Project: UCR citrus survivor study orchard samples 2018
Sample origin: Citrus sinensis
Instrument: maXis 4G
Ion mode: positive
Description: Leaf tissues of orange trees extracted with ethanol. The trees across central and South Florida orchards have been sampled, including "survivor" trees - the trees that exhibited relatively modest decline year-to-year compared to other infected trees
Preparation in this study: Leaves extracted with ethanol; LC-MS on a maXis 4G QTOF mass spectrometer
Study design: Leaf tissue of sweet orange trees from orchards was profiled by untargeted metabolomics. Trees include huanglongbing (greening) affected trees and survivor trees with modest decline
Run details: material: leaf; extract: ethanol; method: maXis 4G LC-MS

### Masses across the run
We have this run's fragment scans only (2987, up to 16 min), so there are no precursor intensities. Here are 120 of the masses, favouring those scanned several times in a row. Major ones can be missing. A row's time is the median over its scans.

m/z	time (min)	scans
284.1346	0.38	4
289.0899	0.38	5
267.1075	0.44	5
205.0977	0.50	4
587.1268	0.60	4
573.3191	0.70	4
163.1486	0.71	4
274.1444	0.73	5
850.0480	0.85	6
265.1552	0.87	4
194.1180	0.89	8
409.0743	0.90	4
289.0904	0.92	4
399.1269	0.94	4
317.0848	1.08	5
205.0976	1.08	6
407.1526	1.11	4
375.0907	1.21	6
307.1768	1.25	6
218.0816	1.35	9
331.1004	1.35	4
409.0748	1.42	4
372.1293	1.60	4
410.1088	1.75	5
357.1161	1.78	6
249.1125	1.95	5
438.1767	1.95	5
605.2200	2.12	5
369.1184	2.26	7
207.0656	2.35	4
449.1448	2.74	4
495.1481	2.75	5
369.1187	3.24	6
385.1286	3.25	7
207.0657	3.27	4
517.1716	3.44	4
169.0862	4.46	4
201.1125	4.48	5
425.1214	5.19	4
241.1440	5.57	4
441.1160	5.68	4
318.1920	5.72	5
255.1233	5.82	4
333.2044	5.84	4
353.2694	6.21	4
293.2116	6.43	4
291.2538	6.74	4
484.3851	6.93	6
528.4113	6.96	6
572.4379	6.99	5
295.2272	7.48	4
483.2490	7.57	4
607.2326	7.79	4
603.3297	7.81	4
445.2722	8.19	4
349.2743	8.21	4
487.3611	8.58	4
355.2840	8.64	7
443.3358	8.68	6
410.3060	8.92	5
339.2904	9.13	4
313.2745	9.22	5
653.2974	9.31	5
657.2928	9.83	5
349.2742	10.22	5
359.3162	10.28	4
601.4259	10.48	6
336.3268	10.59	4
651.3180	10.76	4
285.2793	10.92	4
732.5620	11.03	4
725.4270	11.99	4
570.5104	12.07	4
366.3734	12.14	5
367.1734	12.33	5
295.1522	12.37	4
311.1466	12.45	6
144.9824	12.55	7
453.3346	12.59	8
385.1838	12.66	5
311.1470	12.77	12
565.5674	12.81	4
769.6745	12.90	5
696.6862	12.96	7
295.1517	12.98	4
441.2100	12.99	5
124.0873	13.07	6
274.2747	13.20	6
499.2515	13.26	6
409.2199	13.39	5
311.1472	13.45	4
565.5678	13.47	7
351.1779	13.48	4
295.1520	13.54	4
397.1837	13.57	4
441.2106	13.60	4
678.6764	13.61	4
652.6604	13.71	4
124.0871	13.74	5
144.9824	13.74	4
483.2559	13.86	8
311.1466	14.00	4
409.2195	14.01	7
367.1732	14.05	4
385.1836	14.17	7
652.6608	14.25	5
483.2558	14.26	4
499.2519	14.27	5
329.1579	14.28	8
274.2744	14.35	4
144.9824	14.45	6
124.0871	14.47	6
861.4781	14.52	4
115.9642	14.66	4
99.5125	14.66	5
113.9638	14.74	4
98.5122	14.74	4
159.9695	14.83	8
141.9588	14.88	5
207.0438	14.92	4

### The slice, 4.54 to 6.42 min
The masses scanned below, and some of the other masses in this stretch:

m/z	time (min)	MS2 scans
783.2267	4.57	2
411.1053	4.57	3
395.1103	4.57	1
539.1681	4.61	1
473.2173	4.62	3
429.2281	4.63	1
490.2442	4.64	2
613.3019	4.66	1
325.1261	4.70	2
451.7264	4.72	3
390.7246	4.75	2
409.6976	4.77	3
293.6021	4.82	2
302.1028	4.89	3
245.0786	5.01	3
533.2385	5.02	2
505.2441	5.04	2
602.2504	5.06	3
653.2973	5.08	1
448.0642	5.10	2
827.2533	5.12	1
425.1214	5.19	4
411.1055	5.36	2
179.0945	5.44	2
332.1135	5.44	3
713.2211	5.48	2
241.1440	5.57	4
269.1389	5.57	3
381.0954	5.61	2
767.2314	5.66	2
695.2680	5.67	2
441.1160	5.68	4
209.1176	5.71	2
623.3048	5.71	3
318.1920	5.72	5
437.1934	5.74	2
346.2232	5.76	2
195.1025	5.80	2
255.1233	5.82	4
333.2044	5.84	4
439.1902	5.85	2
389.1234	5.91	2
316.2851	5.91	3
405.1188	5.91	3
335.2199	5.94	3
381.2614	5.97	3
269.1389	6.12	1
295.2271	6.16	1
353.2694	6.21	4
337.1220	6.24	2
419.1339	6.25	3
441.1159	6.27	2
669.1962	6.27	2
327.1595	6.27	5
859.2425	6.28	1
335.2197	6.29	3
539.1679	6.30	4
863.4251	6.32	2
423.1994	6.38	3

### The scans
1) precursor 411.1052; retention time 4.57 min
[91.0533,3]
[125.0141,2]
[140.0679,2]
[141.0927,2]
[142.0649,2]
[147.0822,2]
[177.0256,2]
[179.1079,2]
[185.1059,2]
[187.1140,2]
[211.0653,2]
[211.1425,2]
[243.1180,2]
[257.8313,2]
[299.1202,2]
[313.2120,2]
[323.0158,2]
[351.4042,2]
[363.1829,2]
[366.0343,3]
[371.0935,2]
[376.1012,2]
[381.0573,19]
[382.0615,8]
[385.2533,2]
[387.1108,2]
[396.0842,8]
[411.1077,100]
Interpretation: Ion C20H20NaO8+, likely [M+Na]+ of C20H20O8; structure open.

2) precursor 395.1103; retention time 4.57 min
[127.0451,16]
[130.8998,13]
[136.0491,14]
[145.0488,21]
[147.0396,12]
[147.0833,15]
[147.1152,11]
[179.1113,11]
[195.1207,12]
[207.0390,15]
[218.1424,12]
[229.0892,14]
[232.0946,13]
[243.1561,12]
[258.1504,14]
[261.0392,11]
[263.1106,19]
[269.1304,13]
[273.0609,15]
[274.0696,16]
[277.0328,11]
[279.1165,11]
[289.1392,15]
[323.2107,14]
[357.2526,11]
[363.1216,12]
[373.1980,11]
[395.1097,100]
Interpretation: Tentative composition C20H20NaO7+. This scan alone may not settle the call. Much of the strong signal is not assigned to this ion.

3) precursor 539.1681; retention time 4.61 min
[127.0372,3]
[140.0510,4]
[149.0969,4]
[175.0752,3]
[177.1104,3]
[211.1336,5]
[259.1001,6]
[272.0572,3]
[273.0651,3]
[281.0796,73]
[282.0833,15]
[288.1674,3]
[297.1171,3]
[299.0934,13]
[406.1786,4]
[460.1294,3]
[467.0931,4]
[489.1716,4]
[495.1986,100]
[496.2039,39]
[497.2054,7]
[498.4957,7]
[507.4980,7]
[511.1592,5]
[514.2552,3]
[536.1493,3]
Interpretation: Composition C30H28NaO8+; not identified further. Much of the strong signal is not assigned to this ion.

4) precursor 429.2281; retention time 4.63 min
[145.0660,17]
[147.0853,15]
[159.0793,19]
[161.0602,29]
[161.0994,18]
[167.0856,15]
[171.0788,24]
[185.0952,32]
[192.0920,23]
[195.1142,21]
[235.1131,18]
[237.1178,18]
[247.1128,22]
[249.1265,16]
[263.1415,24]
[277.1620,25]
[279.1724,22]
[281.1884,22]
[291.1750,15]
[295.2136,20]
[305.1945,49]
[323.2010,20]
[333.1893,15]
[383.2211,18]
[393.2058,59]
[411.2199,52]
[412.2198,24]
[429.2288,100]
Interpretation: Composition C25H33O6+; not identified further. This scan alone may not settle the call.

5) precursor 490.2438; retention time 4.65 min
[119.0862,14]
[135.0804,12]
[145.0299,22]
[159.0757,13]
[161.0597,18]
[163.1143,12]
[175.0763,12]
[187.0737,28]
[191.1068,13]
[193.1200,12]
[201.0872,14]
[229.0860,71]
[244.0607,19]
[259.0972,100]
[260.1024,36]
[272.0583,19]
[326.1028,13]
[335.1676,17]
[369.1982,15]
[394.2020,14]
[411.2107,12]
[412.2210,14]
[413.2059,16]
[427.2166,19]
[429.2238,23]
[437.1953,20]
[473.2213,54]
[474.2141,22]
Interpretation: Tentative composition C26H36NO8+. This scan alone may not settle the call.

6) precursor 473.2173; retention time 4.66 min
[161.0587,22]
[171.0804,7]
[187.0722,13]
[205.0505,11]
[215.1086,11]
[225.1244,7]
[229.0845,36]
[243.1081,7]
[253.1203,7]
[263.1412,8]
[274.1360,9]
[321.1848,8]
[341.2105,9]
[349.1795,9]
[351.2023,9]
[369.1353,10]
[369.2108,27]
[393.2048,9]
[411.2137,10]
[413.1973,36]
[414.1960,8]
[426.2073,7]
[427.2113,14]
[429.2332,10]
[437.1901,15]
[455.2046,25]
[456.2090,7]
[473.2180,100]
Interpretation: Tentative composition C26H33O8+.

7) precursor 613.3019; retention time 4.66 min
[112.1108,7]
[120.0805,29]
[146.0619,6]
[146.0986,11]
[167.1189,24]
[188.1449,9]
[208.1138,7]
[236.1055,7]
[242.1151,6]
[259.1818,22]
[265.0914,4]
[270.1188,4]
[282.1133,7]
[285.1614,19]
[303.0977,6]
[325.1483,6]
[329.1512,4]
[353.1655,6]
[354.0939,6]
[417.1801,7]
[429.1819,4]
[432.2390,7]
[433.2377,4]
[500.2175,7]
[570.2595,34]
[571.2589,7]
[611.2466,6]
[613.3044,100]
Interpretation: Ion C35H41N4O6+, likely [M+H]+ of C35H40N4O6; structure open. Confidence 0.76.
Annotated peaks: 120.0805 = C8H10N+ | 167.1189 = C9H15N2O+ | 242.1151 = C12H18O5+• | 259.1818 = C16H23N2O+ | 282.1133 = C17H16NO3+ | 303.0977 = C15H15N2O5+ | 353.1655 = C24H21N2O+ | 417.1801 = C25H25N2O4+ | 429.1819 = C26H25N2O4+ | 432.2390 = C24H34NO6+ | 433.2377 = C28H33O4+ | 500.2175 = C29H30N3O5+ | 570.2595 = C33H36N3O6+ loss of C2H5N | 613.3044 = precursor

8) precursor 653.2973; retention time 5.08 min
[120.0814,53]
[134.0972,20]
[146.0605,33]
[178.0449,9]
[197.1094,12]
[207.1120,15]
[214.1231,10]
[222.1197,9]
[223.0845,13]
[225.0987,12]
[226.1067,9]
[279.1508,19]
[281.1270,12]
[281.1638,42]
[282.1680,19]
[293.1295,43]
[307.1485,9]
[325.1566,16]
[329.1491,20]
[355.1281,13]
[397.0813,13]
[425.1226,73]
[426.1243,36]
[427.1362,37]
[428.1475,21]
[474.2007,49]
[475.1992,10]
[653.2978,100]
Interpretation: By mass alone: 120.0814 C8H10N+.

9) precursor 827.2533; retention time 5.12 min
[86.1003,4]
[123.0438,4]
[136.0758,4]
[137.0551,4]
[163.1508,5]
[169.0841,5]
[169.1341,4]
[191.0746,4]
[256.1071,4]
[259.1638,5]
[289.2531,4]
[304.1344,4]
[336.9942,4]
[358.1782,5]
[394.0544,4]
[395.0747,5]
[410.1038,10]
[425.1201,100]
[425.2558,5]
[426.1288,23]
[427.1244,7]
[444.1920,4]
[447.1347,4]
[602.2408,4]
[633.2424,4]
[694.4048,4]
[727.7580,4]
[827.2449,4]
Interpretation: Tentative composition C42H44NaO16+. Confidence 0.58.
Annotated peaks: 123.0438 = C7H7O2+ | 169.0841 = C7H14NaO3+ | 289.2531 = C20H33O+ | 395.0747 = C19H16NaO8+ | 425.1201 = C21H22NaO8+ | 426.1288 = C21H23NaO8+• | 827.2449 = precursor

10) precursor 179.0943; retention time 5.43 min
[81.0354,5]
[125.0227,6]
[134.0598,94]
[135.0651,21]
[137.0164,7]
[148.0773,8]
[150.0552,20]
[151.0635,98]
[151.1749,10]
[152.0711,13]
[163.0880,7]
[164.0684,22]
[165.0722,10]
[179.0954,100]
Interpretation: Neutral losses: C2H4 to 151.0635. By mass alone: 152.0711 C8H10NO2+, 134.0598 C8H8NO+.

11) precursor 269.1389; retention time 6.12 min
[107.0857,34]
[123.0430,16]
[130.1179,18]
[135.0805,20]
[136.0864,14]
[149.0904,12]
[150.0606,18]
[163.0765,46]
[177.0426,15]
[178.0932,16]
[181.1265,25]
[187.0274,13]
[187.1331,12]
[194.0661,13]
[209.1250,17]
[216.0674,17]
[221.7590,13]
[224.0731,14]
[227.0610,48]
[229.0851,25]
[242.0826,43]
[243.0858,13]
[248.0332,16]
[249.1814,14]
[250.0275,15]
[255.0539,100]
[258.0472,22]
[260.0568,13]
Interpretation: Tentative composition C14H21O5+. This spectrum alone may not be enough to confirm it. Much of the strong signal is not assigned to this ion.

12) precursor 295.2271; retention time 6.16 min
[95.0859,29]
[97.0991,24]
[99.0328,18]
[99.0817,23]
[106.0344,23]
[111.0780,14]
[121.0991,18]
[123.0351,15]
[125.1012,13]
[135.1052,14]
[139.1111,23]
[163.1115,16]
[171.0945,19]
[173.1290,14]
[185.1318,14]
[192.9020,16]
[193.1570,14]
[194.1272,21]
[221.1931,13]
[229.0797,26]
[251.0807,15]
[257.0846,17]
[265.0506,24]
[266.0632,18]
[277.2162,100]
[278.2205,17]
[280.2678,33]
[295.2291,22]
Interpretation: Neutral losses: H2O to 277.2162. By mass alone: 163.1115 C11H15O+, 95.0859 C7H11+.

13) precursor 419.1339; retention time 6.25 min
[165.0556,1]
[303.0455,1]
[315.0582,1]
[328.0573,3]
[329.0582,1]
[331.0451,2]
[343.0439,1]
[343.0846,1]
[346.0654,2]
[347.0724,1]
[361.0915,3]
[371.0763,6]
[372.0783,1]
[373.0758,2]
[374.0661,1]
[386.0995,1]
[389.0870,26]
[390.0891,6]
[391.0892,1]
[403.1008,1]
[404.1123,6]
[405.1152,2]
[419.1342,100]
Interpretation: [M+H]+ of C21H22O9; a weak lead is 7-Hydroxy-3,3',4',5,6,8-hexamethoxyflavone, COc1ccc(-c2oc3c(OC)c(O)c(OC)c(OC)c3c(=O)c2OC)cc1OC or something close to it. Confidence 0.53.
Annotated peaks: 165.0556 = C9H9O3+ | 328.0573 = C17H12O7+• | 331.0451 = C16H11O8+ loss of C5H12O | 361.0915 = C18H17O8+ loss of C3H6O | 371.0763 = C19H15O8+ | 389.0870 = C19H17O9+ loss of C2H6 | 419.1342 = precursor

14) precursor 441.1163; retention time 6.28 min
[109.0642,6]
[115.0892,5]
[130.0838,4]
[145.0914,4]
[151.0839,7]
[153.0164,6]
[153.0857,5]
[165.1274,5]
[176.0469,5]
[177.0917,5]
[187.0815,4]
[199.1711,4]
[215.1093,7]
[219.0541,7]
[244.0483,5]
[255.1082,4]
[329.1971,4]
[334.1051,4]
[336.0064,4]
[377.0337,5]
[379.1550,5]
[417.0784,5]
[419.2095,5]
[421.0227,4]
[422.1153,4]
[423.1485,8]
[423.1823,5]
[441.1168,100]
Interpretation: Appears at about the same time as scan 13, and together they fit one molecule, C21H22O9, as [M+H]+ there and [M+Na]+ here. So this ion is probably C21H22NaO9+.

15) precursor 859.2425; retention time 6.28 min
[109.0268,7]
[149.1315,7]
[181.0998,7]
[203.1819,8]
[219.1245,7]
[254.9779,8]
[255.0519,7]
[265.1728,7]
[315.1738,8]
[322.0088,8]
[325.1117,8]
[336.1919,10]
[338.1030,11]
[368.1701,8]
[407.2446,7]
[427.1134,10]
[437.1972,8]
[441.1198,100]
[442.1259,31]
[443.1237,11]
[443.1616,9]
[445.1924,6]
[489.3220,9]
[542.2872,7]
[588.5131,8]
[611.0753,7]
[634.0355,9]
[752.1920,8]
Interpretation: Appears at about the same time as scan 13, and together they fit one molecule, C21H22O9, as [M+H]+ there and [2M+Na]+ here. The ion is then C42H44NaO18+.
Annotated peaks: 109.0268 = C4H6NaO2+ | 315.1738 = C23H23O+ | 325.1117 = C10H22NaO10+ | 437.1972 = C26H29O6+ | 441.1198 = C23H21O9+ | 443.1616 = C29H24NaO3+

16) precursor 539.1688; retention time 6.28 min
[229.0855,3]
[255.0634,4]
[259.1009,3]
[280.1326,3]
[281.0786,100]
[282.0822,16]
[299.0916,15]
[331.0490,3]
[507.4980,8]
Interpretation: Composition C30H28NaO8+; not identified further. This scan alone may not settle the call. Confidence 0.96.
Annotated peaks: 281.0786 = C15H14NaO4+ | 299.0916 = C17H15O5+

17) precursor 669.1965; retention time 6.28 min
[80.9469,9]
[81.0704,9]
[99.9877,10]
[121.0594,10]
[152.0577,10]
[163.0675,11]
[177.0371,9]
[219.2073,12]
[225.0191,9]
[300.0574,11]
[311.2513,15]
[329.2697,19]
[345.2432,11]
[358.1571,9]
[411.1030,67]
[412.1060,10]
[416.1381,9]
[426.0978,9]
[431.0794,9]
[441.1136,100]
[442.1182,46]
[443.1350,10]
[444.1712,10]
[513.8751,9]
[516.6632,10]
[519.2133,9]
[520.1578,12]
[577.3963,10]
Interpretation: By mass alone: 81.0704 C6H9+.

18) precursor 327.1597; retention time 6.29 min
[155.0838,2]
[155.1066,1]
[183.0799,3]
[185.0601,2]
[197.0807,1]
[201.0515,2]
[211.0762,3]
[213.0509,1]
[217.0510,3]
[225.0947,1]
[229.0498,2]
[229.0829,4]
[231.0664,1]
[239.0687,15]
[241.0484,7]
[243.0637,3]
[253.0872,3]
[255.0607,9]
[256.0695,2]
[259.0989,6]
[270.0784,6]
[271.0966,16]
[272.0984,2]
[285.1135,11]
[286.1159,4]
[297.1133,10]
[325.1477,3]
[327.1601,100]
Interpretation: Composition C20H23O4+; not identified further. This scan alone may not settle the call.

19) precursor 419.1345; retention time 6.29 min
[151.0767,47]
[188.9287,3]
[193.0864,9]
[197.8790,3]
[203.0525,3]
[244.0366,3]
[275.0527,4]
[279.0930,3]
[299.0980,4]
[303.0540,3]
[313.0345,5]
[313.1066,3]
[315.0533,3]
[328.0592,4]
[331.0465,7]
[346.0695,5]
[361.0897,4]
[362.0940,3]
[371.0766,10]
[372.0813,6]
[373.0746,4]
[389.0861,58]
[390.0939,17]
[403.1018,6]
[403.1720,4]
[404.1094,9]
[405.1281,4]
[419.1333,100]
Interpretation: Ion C21H23O9+, likely [M+H]+ of C21H22O9; structure open. Confidence 0.82.
Annotated peaks: 193.0864 = C11H13O3+ | 313.1066 = C18H17O5+ | 371.0766 = C19H15O8+ | 389.0861 = C19H17O9+ loss of C2H6 | 390.0939 = C19H18O9+• | 403.1018 = C20H19O9+ loss of CH4 | 404.1094 = C20H20O9+• | 419.1333 = precursor

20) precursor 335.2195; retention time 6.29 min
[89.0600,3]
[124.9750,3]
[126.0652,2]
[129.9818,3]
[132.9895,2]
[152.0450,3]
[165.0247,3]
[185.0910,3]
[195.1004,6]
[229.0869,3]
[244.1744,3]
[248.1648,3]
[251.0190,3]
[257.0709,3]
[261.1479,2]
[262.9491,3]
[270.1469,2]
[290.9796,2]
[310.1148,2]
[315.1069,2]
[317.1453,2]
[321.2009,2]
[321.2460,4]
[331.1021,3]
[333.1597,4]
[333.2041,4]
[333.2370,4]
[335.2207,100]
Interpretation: Tentative composition C18H32NaO4+.

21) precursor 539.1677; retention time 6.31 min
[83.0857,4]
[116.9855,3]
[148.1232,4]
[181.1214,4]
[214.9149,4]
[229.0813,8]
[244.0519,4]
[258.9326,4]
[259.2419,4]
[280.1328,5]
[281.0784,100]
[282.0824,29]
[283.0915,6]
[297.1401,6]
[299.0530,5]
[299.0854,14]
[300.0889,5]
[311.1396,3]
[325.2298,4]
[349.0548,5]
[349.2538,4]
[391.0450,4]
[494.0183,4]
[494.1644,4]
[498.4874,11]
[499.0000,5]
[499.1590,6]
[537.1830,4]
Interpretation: Tentative composition C30H28NaO8+. Confidence 0.87.
Annotated peaks: 281.0784 = C15H14NaO4+ | 299.0530 = C14H12NaO6+

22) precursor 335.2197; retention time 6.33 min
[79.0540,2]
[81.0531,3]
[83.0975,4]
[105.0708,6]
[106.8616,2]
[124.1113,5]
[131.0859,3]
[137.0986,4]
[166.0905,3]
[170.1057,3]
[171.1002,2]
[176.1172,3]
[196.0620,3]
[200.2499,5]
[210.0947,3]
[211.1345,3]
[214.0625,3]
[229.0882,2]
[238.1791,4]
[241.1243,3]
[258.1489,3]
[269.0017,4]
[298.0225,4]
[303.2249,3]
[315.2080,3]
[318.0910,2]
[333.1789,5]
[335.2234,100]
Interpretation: By mass alone: 131.0859 C10H11+, 79.0540 C6H7+.

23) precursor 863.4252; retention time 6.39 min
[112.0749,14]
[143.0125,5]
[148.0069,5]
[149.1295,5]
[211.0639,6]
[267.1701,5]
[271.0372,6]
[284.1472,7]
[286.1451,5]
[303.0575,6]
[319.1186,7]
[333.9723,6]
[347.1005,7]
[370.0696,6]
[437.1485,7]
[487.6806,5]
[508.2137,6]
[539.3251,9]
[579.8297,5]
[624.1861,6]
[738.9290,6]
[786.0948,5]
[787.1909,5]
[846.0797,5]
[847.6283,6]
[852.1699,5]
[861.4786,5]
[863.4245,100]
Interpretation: Tentative composition C39H68NaO19+. This scan alone may not settle the call.

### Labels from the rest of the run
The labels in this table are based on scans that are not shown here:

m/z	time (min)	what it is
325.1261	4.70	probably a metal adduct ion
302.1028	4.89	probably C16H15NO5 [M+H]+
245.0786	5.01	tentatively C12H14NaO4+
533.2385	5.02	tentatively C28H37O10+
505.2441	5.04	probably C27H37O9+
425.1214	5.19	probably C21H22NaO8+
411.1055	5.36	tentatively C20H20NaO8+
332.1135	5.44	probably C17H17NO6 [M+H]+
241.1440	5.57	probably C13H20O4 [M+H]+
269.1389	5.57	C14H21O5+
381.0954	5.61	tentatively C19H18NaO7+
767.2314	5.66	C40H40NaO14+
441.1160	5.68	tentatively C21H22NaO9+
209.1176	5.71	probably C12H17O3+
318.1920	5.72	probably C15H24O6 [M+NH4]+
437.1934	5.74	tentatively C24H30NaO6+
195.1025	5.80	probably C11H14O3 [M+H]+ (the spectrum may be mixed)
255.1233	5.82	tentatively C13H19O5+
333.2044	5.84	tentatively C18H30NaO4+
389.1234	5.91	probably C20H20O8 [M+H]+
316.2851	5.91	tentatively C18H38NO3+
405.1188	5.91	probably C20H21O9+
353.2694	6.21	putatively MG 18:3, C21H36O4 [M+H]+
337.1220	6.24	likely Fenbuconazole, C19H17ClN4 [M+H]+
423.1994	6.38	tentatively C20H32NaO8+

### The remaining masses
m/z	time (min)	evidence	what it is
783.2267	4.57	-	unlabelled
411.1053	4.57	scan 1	probably C20H20O8 [M+Na]+
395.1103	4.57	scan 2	tentatively C20H20NaO7+ (the spectrum may be mixed)
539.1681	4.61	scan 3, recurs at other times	probably C30H28NaO8+ (the spectrum may be mixed) (perhaps background, or a peak's tail)
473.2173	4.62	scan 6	tentatively C26H33O8+
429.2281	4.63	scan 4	probably C25H33O6+
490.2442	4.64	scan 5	tentatively C26H36NO8+
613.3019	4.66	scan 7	probably C35H40N4O6 [M+H]+
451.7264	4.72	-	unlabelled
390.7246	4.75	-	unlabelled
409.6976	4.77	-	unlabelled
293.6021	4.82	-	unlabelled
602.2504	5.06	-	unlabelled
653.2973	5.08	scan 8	unlabelled
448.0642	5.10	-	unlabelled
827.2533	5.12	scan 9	tentatively C42H44NaO16+
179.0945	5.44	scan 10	unlabelled
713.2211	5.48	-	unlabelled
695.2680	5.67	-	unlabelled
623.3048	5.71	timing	probably [2M+Na]+ of the molecule that gives 318.1920 (C15H24O6)
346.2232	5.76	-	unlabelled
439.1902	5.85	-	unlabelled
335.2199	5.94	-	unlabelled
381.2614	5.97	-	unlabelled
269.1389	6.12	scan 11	tentatively C14H21O5+ (the spectrum may be mixed)
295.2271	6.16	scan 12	unlabelled
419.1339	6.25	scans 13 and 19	tentatively 7-Hydroxy-3,3',4',5,6,8-hexamethoxyflavone or an isomer, C21H22O9 [M+H]+
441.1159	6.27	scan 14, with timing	probably [M+Na]+ of the molecule that gives 419.1339 (tentatively 7-Hydroxy-3,3',4',5,6,8-hexamethoxyflavone or an isomer)
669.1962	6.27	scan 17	unlabelled
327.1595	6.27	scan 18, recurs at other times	probably C20H23O4+ (perhaps background, or a peak's tail)
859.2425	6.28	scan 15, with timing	probably [2M+Na]+ of the molecule that gives 419.1339 (tentatively 7-Hydroxy-3,3',4',5,6,8-hexamethoxyflavone or an isomer)
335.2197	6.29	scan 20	tentatively C18H32NaO4+
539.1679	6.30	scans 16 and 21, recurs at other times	probably C30H28NaO8+ (perhaps background, or a peak's tail)
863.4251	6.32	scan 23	tentatively C39H68NaO19+

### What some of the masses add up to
- At 5.72 min, 2 masses probably come from one molecule, C15H24O6: 318.1920 [M+NH4]+ and 623.3048 [2M+Na]+.
- At 6.25 min, 3 masses probably come from one molecule, tentatively 7-Hydroxy-3,3',4',5,6,8-hexamethoxyflavone or an isomer (C21H22O9): 419.1339 [M+H]+, 441.1159 [M+Na]+ and 859.2425 [2M+Na]+.